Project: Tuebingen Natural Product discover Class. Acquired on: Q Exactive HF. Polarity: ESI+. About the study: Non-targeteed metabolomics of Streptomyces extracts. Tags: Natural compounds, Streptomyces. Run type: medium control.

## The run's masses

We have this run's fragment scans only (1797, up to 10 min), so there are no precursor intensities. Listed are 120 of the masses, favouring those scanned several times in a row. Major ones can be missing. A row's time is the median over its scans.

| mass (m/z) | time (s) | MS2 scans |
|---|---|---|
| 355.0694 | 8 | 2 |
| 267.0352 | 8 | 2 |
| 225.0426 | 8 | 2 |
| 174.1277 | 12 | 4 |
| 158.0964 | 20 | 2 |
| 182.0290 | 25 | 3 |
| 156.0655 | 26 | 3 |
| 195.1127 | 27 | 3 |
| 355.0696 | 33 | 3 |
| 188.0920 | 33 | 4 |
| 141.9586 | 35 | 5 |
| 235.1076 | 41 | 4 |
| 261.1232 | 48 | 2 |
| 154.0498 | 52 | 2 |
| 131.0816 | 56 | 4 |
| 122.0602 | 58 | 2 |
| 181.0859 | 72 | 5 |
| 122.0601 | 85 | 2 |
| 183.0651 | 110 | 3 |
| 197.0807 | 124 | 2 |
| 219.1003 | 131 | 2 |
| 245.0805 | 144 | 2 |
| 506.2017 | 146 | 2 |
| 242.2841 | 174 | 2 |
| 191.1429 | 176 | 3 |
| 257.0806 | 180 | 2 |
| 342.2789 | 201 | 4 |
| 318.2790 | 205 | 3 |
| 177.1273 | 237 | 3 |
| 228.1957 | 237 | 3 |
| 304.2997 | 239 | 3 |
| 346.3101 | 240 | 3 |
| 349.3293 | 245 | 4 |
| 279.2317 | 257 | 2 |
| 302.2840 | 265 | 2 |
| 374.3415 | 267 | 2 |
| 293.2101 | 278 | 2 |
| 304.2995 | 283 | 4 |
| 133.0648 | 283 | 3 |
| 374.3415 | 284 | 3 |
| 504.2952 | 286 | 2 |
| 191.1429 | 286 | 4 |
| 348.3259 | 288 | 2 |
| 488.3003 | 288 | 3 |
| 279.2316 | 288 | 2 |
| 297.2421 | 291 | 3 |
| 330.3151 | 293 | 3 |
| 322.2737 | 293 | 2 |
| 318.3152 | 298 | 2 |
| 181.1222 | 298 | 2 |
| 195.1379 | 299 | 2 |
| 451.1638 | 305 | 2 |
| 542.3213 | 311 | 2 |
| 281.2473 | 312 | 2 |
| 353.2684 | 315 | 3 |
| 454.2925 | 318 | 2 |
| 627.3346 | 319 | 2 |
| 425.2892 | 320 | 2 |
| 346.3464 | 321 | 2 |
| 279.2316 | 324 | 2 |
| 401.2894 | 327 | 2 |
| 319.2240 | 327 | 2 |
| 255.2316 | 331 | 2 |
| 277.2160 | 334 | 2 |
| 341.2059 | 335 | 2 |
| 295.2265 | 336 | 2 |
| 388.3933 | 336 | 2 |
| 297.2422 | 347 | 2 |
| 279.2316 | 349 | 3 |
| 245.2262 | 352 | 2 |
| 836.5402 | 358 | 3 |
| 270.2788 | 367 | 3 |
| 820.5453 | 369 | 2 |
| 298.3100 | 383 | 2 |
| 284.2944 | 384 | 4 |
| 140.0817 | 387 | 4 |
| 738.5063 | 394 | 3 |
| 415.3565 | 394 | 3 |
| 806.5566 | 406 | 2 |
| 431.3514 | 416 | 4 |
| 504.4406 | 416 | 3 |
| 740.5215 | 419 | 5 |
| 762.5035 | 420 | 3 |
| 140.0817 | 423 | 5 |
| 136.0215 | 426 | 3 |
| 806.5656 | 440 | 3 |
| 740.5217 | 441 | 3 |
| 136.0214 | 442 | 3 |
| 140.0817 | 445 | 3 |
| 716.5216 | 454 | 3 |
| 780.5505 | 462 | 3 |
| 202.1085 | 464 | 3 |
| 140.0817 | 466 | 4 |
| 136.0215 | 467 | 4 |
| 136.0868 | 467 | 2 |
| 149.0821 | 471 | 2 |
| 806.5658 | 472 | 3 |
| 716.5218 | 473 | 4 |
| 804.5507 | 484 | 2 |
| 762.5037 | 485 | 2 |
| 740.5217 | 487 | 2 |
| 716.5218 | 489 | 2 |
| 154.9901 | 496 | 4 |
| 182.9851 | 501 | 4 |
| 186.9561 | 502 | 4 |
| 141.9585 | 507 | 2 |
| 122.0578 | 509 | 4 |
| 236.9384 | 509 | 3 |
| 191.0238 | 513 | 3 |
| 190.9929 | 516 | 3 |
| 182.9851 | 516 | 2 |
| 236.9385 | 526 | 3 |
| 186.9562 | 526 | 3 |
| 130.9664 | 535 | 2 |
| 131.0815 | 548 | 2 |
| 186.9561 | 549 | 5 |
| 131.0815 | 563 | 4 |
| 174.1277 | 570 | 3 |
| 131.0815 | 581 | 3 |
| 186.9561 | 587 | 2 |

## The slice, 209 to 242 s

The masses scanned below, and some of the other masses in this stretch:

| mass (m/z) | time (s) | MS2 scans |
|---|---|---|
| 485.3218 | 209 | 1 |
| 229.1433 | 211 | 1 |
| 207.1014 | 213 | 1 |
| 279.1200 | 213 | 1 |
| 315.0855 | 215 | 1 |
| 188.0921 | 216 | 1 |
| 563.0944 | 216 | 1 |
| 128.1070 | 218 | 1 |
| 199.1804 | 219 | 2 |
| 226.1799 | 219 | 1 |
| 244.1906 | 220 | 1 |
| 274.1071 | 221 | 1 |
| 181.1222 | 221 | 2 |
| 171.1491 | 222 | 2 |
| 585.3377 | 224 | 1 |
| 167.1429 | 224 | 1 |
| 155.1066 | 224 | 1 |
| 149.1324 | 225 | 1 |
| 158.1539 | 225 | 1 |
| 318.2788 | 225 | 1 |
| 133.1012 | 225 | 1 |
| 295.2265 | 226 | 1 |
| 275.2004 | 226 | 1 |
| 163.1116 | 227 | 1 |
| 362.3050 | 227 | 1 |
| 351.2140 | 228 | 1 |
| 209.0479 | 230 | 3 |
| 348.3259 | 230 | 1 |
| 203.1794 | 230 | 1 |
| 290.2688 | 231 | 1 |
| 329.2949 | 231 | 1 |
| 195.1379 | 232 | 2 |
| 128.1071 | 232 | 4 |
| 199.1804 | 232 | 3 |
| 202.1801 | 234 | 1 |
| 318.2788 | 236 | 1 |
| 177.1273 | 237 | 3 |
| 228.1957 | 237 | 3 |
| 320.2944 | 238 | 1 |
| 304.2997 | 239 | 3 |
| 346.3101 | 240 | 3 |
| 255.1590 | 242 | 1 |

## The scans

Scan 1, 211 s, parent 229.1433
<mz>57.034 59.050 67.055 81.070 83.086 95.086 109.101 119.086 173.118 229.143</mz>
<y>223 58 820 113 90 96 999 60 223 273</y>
Ion C12H21O4+, likely [M+H]+ of C12H20O4; structure open.
Assigned peaks:
- 57.034 = C3H5O+
- 59.050 = C3H7O+
- 67.055 = C5H7+
- 81.070 = C6H9+
- 83.086 = C6H11+
- 95.086 = C7H11+
- 109.101 = C8H13+
- 119.086 = C9H11+
- 173.118 = C9H17O3+ loss of C3H4O
- 229.143 = C12H21O4+ (precursor)

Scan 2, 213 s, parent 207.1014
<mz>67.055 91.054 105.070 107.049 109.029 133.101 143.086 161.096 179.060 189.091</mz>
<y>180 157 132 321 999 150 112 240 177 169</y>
Ion formula C12H15O3+; adduct and structure open.
Assigned peaks:
- 67.055 = C5H7+
- 91.054 = C7H7+
- 105.070 = C8H9+
- 107.049 = C7H7O+
- 109.029 = C6H5O2+ loss of C6H10O
- 133.101 = C10H13+ loss of C2H2O3
- 143.086 = C11H11+ loss of CH2O2 + H2O
- 161.096 = C11H13O+ loss of CH2O2
- 189.091 = C12H13O2+ loss of H2O

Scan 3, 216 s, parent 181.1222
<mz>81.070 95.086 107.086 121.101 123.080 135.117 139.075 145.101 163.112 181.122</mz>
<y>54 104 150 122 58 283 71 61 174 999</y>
Neutral formula C11H16O2 ([M+H]+); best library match Dihydroactinidiolide, SMILES CC1(C)CCCC2(C)OC(=O)C=C12.
Assigned peaks:
- 81.070 = C6H9+
- 95.086 = C7H11+ loss of C4H6O2
- 107.086 = C8H11+ loss of C3H6O2
- 121.101 = C9H13+ loss of C2H4O2
- 123.080 = C8H11O+ loss of C3H6O
- 135.117 = C10H15+ loss of CH2O2
- 139.075 = C8H11O2+ loss of C3H6
- 145.101 = C11H13+ loss of 2 H2O
- 163.112 = C11H15O+ loss of H2O
- 181.122 = C11H17O2+ (precursor)

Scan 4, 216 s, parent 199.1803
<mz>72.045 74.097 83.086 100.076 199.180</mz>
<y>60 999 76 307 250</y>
Ion C11H23N2O+, likely [M+H]+ of C11H22N2O; structure open. Class: Organic carbonic acids and derivatives.
Assigned peaks:
- 72.045 = C3H6NO+
- 74.097 = C4H12N+
- 83.086 = C6H11+
- 100.076 = C5H10NO+ loss of C6H13N
- 199.180 = C11H23N2O+ (precursor)
Ranked candidates for C11H22N2O [M+H]+:
- 3-cyclohexyl-1,1-diethylurea, CCN(CC)C(=O)NC1CCCCC1, p=20%
- other, p=80%

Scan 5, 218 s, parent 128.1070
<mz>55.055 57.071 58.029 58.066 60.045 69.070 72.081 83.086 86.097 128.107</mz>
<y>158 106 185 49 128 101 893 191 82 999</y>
Ion formula C7H14NO+; adduct and structure open.
Assigned peaks:
- 55.055 = C4H7+ loss of C3H7NO
- 57.071 = C4H9+ loss of C3H5NO
- 58.029 = C2H4NO+ loss of C5H10
- 58.066 = C3H8N+ loss of C4H6O
- 60.045 = C2H6NO+ loss of C5H8
- 69.070 = C5H9+ loss of C2H5NO
- 72.081 = C4H10N+ loss of C3H4O
- 83.086 = C6H11+ loss of CH3NO
- 86.097 = C5H12N+ loss of C2H2O
- 128.107 = C7H14NO+ (precursor)

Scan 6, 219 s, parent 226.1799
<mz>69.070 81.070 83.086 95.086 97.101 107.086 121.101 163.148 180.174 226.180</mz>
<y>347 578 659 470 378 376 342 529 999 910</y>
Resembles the [M+H-H2O]+ spectrum of FA 13:1;O2 (m/z 227.1642); the precursor differs by +HN -O. That gives C13H24NO2+. Likely change: O replaced by NH (such as acid to amide). Treat the relationship as a lead only.
Assigned peaks:
- 69.070 = C5H9+
- 81.070 = C6H9+
- 83.086 = C6H11+
- 95.086 = C7H11+
- 97.101 = C7H13+
- 107.086 = C8H11+
- 121.101 = C9H13+
- 163.148 = C12H19+ loss of CH5NO2
- 180.174 = C12H22N+ loss of CH2O2
- 226.180 = C13H24NO2+ (precursor)

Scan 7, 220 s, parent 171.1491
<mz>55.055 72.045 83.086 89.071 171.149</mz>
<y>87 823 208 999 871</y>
Ion C9H19N2O+, likely [M+H]+ of C9H18N2O; structure open.
Assigned peaks:
- 55.055 = C4H7+
- 72.045 = C3H6NO+ loss of C6H13N
- 83.086 = C6H11+ loss of C3H8N2O
- 89.071 = C3H9N2O+ loss of C6H10
- 171.149 = C9H19N2O+ (precursor)
Ranked candidates for C9H18N2O [M+H]+:
- 3-Cyclohexyl-1,1-dimethylurea, CN(C)C(=O)NC1CCCCC1, p=28%
- other, p=72%

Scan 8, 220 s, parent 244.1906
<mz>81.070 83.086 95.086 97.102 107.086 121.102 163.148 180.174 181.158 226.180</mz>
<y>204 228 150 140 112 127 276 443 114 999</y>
Ion C13H26NO3+, likely [M+H]+ of C13H25NO3; structure open. Class: Fatty Acyls.
Assigned peaks:
- 81.070 = C6H9+
- 83.086 = C6H11+
- 95.086 = C7H11+
- 97.102 = C7H13+
- 107.086 = C8H11+
- 121.102 = C9H13+
- 163.148 = C12H19+
- 180.174 = C12H22N+ loss of CH2O2 + H2O
- 181.158 = C12H21O+ loss of CH5NO2
- 226.180 = C13H24NO2+ loss of H2O
Ranked candidates for C13H25NO3 [M+H]+:
- 13-amino-13-oxotridecanoic acid, NC(=O)CCCCCCCCCCCC(=O)O (in silico), p=21%
- other, p=79%

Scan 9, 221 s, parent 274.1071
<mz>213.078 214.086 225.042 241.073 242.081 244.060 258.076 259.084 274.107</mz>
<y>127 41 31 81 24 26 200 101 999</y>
Ion C15H16NO4+, likely [M+H]+ of C15H15NO4; structure open.
Assigned peaks:
- 213.078 = C13H11NO2+•
- 214.086 = C13H12NO2+ loss of C2H4O2
- 241.073 = C14H11NO3+•
- 242.081 = C14H12NO3+ loss of CH4O
- 244.060 = C13H10NO4+ loss of C2H6
- 258.076 = C14H12NO4+ loss of CH4
- 259.084 = C14H13NO4+•
- 274.107 = C15H16NO4+ (precursor)
Ranked candidates for C15H15NO4 [M+H]+:
- COc1cc2c(cc1OC)-c1cc(O)cc(=O)n1CC2, p=15%
- COc1cc2c(c(O)c1OC)C1N=CC=C(C)C1C2=O, p=5%
- 2-hydroxy-8,9-dimethoxy-6,7-dihydrobenzo[a]quinolizin-4-one, COc1ccc2c(c1OC)CCn1c-2cc(O)cc1=O, p=4%
- other, p=76%

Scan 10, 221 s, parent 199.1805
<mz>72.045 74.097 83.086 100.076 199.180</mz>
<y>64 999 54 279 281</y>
Ion C11H23N2O+, likely [M+H]+ of C11H22N2O; structure open.
Assigned peaks:
- 72.045 = C3H6NO+
- 74.097 = C4H12N+
- 83.086 = C6H11+
- 100.076 = C5H10NO+ loss of C6H13N
- 199.180 = C11H23N2O+ (precursor)
Ranked candidates for C11H22N2O [M+H]+:
- 3-cyclohexyl-1,1-diethylurea, CCN(CC)C(=O)NC1CCCCC1, p=20%
- other, p=80%

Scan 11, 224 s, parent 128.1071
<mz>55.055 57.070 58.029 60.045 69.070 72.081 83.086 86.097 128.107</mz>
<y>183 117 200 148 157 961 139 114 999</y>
Ion formula C7H14NO+; adduct and structure open.
Assigned peaks:
- 55.055 = C4H7+ loss of C3H7NO
- 57.070 = C4H9+ loss of C3H5NO
- 58.029 = C2H4NO+ loss of C5H10
- 60.045 = C2H6NO+ loss of C5H8
- 69.070 = C5H9+ loss of C2H5NO
- 72.081 = C4H10N+ loss of C3H4O
- 83.086 = C6H11+ loss of CH3NO
- 86.097 = C5H12N+ loss of C2H2O
- 128.107 = C7H14NO+ (precursor)

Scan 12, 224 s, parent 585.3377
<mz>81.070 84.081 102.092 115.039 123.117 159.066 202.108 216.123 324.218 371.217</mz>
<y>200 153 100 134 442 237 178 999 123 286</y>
Best ion formula, uncertain: C29H49N2O10+.
Assigned peaks:
- 81.070 = C6H9+
- 84.081 = C5H10N+
- 102.092 = C5H12NO+
- 115.039 = C5H7O3+
- 123.117 = C9H15+
- 159.066 = C7H11O4+
- 202.108 = C9H16NO4+
- 216.123 = C10H18NO4+
- 324.218 = C18H30NO4+

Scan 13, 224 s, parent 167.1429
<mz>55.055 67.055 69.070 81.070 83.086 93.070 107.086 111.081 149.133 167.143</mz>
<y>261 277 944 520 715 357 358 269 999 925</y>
Level 3: related to the [M+H-2H2O]+ ion of 10-Hydroxydecanoic acid, O=C(O)CCCCCCCCCO, with +CH2 (+14.0157 Da). Ion formula C11H19O+. Suggests one more CH2 (methylated form or homolog). Treat the relationship as a lead only.
Assigned peaks:
- 55.055 = C4H7+
- 67.055 = C5H7+
- 69.070 = C5H9+ loss of C6H10O
- 81.070 = C6H9+ loss of C5H10O
- 83.086 = C6H11+ loss of C5H8O
- 93.070 = C7H9+ loss of C4H10O
- 107.086 = C8H11+ loss of C3H8O
- 111.081 = C7H11O+ loss of C4H8
- 149.133 = C11H17+ loss of H2O
- 167.143 = C11H19O+ (precursor)

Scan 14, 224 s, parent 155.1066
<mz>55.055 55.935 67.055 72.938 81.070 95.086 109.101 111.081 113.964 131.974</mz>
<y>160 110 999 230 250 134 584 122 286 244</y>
Ion C9H15O2+, likely [M+H]+ of C9H14O2; structure open.
Assigned peaks:
- 55.055 = C4H7+
- 67.055 = C5H7+ loss of C4H8O2
- 81.070 = C6H9+ loss of C3H6O2
- 95.086 = C7H11+ loss of C2H4O2
- 109.101 = C8H13+ loss of CH2O2
- 111.081 = C7H11O+ loss of C2H4O

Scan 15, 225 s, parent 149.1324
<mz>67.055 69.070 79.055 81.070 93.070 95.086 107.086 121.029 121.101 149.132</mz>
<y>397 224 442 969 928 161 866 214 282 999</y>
Ion formula C11H17+; adduct and structure open.
Assigned peaks:
- 67.055 = C5H7+ loss of C6H10
- 69.070 = C5H9+ loss of C6H8
- 79.055 = C6H7+ loss of C5H10
- 81.070 = C6H9+ loss of C5H8
- 93.070 = C7H9+ loss of C4H8
- 95.086 = C7H11+ loss of C4H6
- 107.086 = C8H11+ loss of C3H6
- 121.101 = C9H13+ loss of C2H4
- 149.132 = C11H17+ (precursor)

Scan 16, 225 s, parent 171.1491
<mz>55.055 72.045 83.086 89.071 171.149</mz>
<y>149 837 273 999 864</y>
Ion C9H19N2O+, likely [M+H]+ of C9H18N2O; structure open.
Assigned peaks:
- 55.055 = C4H7+
- 72.045 = C3H6NO+ loss of C6H13N
- 83.086 = C6H11+ loss of C3H8N2O
- 89.071 = C3H9N2O+ loss of C6H10
- 171.149 = C9H19N2O+ (precursor)
Ranked candidates for C9H18N2O [M+H]+:
- 3-Cyclohexyl-1,1-dimethylurea, CN(C)C(=O)NC1CCCCC1, p=28%
- other, p=72%

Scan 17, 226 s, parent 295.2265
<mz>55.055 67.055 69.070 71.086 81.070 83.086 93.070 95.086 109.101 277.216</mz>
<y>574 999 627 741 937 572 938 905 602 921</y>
Ion formula C18H31O3+; adduct and structure open.
Assigned peaks:
- 55.055 = C4H7+
- 67.055 = C5H7+
- 69.070 = C5H9+
- 71.086 = C5H11+
- 81.070 = C6H9+
- 83.086 = C6H11+
- 93.070 = C7H9+
- 95.086 = C7H11+
- 109.101 = C8H13+
- 277.216 = C18H29O2+ loss of H2O

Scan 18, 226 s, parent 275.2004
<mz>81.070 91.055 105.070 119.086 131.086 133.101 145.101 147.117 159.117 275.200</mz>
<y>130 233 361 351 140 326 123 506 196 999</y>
Ion formula C18H27O2+; adduct and structure open.
Assigned peaks:
- 81.070 = C6H9+
- 91.055 = C7H7+
- 105.070 = C8H9+
- 119.086 = C9H11+
- 131.086 = C10H11+
- 133.101 = C10H13+
- 145.101 = C11H13+
- 147.117 = C11H15+
- 159.117 = C12H15+
- 275.200 = C18H27O2+ (precursor)

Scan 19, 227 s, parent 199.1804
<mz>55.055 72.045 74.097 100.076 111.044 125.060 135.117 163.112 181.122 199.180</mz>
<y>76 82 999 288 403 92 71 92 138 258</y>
Ion C11H23N2O+, likely [M+H]+ of C11H22N2O; structure open.
Assigned peaks:
- 55.055 = C4H7+
- 72.045 = C3H6NO+
- 74.097 = C4H12N+
- 100.076 = C5H10NO+ loss of C6H13N
- 135.117 = C10H15+
- 199.180 = C11H23N2O+ (precursor)
Ranked candidates for C11H22N2O [M+H]+:
- 3-cyclohexyl-1,1-diethylurea, CCN(CC)C(=O)NC1CCCCC1, p=20%
- other, p=80%

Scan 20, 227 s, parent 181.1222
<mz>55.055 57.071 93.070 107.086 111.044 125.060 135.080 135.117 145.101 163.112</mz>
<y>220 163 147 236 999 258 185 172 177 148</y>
Ion C11H17O2+, likely [M+H]+ of C11H16O2; structure open.
Assigned peaks:
- 55.055 = C4H7+
- 57.071 = C4H9+
- 93.070 = C7H9+ loss of C4H8O2
- 107.086 = C8H11+ loss of C3H6O2
- 111.044 = C6H7O2+ loss of C5H10
- 125.060 = C7H9O2+ loss of C4H8
- 135.080 = C9H11O+ loss of C2H6O
- 135.117 = C10H15+ loss of CH2O2
- 145.101 = C11H13+ loss of 2 H2O
- 163.112 = C11H15O+ loss of H2O

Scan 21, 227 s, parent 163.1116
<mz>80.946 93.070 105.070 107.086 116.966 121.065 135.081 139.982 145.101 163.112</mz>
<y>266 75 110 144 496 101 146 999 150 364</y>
Best ion formula, uncertain: C11H15O+. Much of the strong signal is not assigned to this ion.

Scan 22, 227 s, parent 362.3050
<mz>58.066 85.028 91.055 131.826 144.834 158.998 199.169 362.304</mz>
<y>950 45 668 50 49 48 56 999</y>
Ion formula C23H40NO2+; adduct and structure open.
Assigned peaks:
- 58.066 = C3H8N+
- 85.028 = C4H5O2+
- 91.055 = C7H7+
- 199.169 = C12H23O2+
- 362.304 = C23H40NO2+ (precursor)

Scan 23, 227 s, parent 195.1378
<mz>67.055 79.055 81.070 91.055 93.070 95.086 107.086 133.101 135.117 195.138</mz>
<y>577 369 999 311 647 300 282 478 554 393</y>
Ion formula C12H19O2+; adduct and structure open.
Assigned peaks:
- 67.055 = C5H7+
- 79.055 = C6H7+
- 81.070 = C6H9+
- 91.055 = C7H7+
- 93.070 = C7H9+
- 95.086 = C7H11+
- 107.086 = C8H11+ loss of C4H8O2
- 133.101 = C10H13+ loss of C2H6O2
- 135.117 = C10H15+ loss of C2H4O2
- 195.138 = C12H19O2+ (precursor)

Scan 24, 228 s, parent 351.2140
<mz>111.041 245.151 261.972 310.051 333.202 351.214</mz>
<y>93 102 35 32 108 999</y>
Best ion formula, uncertain: C18H32NaO5+. This ion alone may not settle the call.
Assigned peaks:
- 111.041 = C4H8NaO2+
- 245.151 = C14H22NaO2+
- 351.214 = C18H32NaO5+ (precursor)

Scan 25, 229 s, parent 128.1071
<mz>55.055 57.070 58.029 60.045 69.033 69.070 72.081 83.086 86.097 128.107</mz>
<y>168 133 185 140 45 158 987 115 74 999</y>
Ion formula C7H14NO+; adduct and structure open.
Assigned peaks:
- 55.055 = C4H7+ loss of C3H7NO
- 57.070 = C4H9+ loss of C3H5NO
- 58.029 = C2H4NO+ loss of C5H10
- 60.045 = C2H6NO+ loss of C5H8
- 69.033 = C4H5O+ loss of C3H9N
- 69.070 = C5H9+ loss of C2H5NO
- 72.081 = C4H10N+ loss of C3H4O
- 83.086 = C6H11+ loss of CH3NO
- 86.097 = C5H12N+ loss of C2H2O
- 128.107 = C7H14NO+ (precursor)

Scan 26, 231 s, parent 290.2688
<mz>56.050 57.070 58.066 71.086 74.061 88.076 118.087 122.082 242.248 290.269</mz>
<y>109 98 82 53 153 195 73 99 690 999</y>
Ion C16H36NO3+, likely [M+H]+ of C16H35NO3; structure open.
Assigned peaks:
- 56.050 = C3H6N+
- 57.070 = C4H9+
- 58.066 = C3H8N+
- 71.086 = C5H11+
- 74.061 = C3H8NO+
- 88.076 = C4H10NO+
- 118.087 = C5H12NO2+
- 122.082 = C4H12NO3+
- 242.248 = C15H32NO+ loss of CH4O2
- 290.269 = C16H36NO3+ (precursor)
Ranked candidates for C16H35NO3 [M+H]+:
- N,N-bis(2-hydroxyethyl)dodecan-1-amine oxide, CCCCCCCCCCCC[N+]([O-])(CCO)CCO, p=49%
- other, p=51%

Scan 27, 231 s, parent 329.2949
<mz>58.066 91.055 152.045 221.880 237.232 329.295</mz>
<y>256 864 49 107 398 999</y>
Ion C22H37N2+, likely [M+H]+ of C22H36N2; structure open. Class: Benzene and substituted derivatives.
Assigned peaks:
- 58.066 = C3H8N+
- 91.055 = C7H7+
- 237.232 = C15H29N2+ loss of C7H8
- 329.295 = C22H37N2+ (precursor)
Ranked candidates for C22H36N2 [M+H]+:
- 1-benzyl-4-methyl-2-undecyl-4,5-dihydroimidazole, CCCCCCCCCCCC1=NC(C)CN1Cc1ccccc1, p=12%
- 1-benzyl-3-decyl-2-ethyl-2H-imidazole, CCCCCCCCCCN1C=CN(Cc2ccccc2)C1CC, p=3%
- other, p=85%

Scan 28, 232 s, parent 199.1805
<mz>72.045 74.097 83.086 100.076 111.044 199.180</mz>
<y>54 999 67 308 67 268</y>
Ion C11H23N2O+, likely [M+H]+ of C11H22N2O; structure open.
Assigned peaks:
- 72.045 = C3H6NO+
- 74.097 = C4H12N+
- 83.086 = C6H11+
- 100.076 = C5H10NO+ loss of C6H13N
- 199.180 = C11H23N2O+ (precursor)
Ranked candidates for C11H22N2O [M+H]+:
- 3-cyclohexyl-1,1-diethylurea, CCN(CC)C(=O)NC1CCCCC1, p=20%
- other, p=80%

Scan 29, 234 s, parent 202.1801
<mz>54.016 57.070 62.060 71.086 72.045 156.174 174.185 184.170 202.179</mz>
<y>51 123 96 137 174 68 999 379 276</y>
Ion C11H24NO2+, likely [M+H]+ of C11H23NO2; structure open.
Assigned peaks:
- 57.070 = C4H9+
- 62.060 = C2H8NO+
- 71.086 = C5H11+
- 72.045 = C3H6NO+
- 156.174 = C10H22N+ loss of CH2O2
- 174.185 = C10H24NO+ loss of CO
- 184.170 = C11H22NO+ loss of H2O
- 202.179 = C11H24NO2+ (precursor)
Ranked candidates for C11H23NO2 [M+H]+:
- CCCCCCCCN(C=O)CCO (in silico), p=19%
- other, p=81%

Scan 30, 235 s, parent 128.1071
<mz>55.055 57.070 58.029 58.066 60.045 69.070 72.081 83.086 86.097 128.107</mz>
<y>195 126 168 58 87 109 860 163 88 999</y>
Ion formula C7H14NO+; adduct and structure open.
Assigned peaks:
- 55.055 = C4H7+ loss of C3H7NO
- 57.070 = C4H9+ loss of C3H5NO
- 58.029 = C2H4NO+ loss of C5H10
- 58.066 = C3H8N+ loss of C4H6O
- 60.045 = C2H6NO+ loss of C5H8
- 69.070 = C5H9+ loss of C2H5NO
- 72.081 = C4H10N+ loss of C3H4O
- 83.086 = C6H11+ loss of CH3NO
- 86.097 = C5H12N+ loss of C2H2O
- 128.107 = C7H14NO+ (precursor)

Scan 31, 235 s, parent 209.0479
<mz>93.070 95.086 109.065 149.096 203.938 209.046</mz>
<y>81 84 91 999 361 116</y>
Small ions: 93.070 C7H9+.

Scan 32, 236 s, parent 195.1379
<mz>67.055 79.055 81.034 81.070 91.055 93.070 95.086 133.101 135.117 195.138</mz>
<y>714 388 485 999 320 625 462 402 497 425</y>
Ion formula C12H19O2+; adduct and structure open.
Assigned peaks:
- 67.055 = C5H7+
- 79.055 = C6H7+
- 81.034 = C5H5O+
- 81.070 = C6H9+
- 91.055 = C7H7+
- 93.070 = C7H9+
- 95.086 = C7H11+
- 133.101 = C10H13+ loss of C2H6O2
- 135.117 = C10H15+ loss of C2H4O2
- 195.138 = C12H19O2+ (precursor)

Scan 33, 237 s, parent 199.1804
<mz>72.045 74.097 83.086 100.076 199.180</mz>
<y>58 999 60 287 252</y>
Ion C11H23N2O+, likely [M+H]+ of C11H22N2O; structure open.
Assigned peaks:
- 72.045 = C3H6NO+
- 74.097 = C4H12N+
- 83.086 = C6H11+
- 100.076 = C5H10NO+ loss of C6H13N
- 199.180 = C11H23N2O+ (precursor)
Ranked candidates for C11H22N2O [M+H]+:
- 3-cyclohexyl-1,1-diethylurea, CCN(CC)C(=O)NC1CCCCC1, p=20%
- other, p=80%

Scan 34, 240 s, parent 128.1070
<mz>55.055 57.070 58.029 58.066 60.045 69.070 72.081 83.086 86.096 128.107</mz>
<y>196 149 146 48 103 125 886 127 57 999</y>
Ion formula C7H14NO+; adduct and structure open.
Assigned peaks:
- 55.055 = C4H7+ loss of C3H7NO
- 57.070 = C4H9+ loss of C3H5NO
- 58.029 = C2H4NO+ loss of C5H10
- 58.066 = C3H8N+ loss of C4H6O
- 60.045 = C2H6NO+ loss of C5H8
- 69.070 = C5H9+ loss of C2H5NO
- 72.081 = C4H10N+ loss of C3H4O
- 83.086 = C6H11+ loss of CH3NO
- 86.096 = C5H12N+ loss of C2H2O
- 128.107 = C7H14NO+ (precursor)

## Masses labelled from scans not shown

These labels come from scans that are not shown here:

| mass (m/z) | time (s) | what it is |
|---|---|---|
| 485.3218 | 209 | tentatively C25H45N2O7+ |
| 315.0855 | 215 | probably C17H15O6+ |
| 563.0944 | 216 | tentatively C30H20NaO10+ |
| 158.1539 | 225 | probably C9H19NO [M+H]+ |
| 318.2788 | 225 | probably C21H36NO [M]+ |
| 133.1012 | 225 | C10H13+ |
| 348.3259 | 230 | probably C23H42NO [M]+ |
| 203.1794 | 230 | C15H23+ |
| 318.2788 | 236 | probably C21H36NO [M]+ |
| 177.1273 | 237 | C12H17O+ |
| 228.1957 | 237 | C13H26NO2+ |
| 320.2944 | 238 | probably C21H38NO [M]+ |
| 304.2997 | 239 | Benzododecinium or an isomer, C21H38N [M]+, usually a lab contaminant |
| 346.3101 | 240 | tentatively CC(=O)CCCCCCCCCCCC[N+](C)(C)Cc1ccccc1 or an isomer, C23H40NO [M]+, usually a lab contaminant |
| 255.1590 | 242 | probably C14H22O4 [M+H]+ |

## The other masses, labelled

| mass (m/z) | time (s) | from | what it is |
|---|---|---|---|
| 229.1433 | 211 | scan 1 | probably C12H20O4 [M+H]+ |
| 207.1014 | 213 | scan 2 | C12H15O3+ |
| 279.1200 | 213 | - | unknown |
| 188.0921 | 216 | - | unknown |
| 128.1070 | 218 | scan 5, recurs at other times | C7H14NO+ (perhaps background, or a peak's tail) |
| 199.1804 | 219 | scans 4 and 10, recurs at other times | probably C11H22N2O [M+H]+ (perhaps background, or a peak's tail) |
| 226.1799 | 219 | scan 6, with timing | probably [M+H-H2O]+ of the molecule that gives 244.1906 (C13H25NO3) |
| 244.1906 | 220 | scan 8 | probably C13H25NO3 [M+H]+ |
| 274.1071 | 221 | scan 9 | probably C15H15NO4 [M+H]+ |
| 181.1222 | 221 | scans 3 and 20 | putatively Dihydroactinidiolide, C11H16O2 [M+H]+ |
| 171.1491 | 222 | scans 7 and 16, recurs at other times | probably C9H18N2O [M+H]+ (perhaps background, or a peak's tail) |
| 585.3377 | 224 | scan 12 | tentatively C29H49N2O10+ |
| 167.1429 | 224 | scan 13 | C11H19O+ |
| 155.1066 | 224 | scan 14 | probably C9H14O2 [M+H]+ |
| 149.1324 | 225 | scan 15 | C11H17+ |
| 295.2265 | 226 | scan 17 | C18H31O3+ |
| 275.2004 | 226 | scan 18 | C18H27O2+ |
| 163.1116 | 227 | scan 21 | tentatively C11H15O+ (the spectrum may be mixed) |
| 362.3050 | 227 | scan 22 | C23H40NO2+ |
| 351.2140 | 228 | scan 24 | tentatively C18H32NaO5+ |
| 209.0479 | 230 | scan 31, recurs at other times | unknown (perhaps background, or a peak's tail) |
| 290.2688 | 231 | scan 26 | probably C16H35NO3 [M+H]+ |
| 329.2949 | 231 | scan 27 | probably C22H36N2 [M+H]+ |
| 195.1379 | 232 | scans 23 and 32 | C12H19O2+ |
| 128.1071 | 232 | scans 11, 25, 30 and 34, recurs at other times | C7H14NO+ (perhaps background, or a peak's tail) |
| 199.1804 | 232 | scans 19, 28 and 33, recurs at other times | probably C11H22N2O [M+H]+ (perhaps background, or a peak's tail) |
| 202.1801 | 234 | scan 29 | probably C11H23NO2 [M+H]+ |

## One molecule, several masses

- At 220 s, 2 masses probably come from one molecule, C13H25NO3: 244.1906 [M+H]+ and 226.1799 [M+H-H2O]+.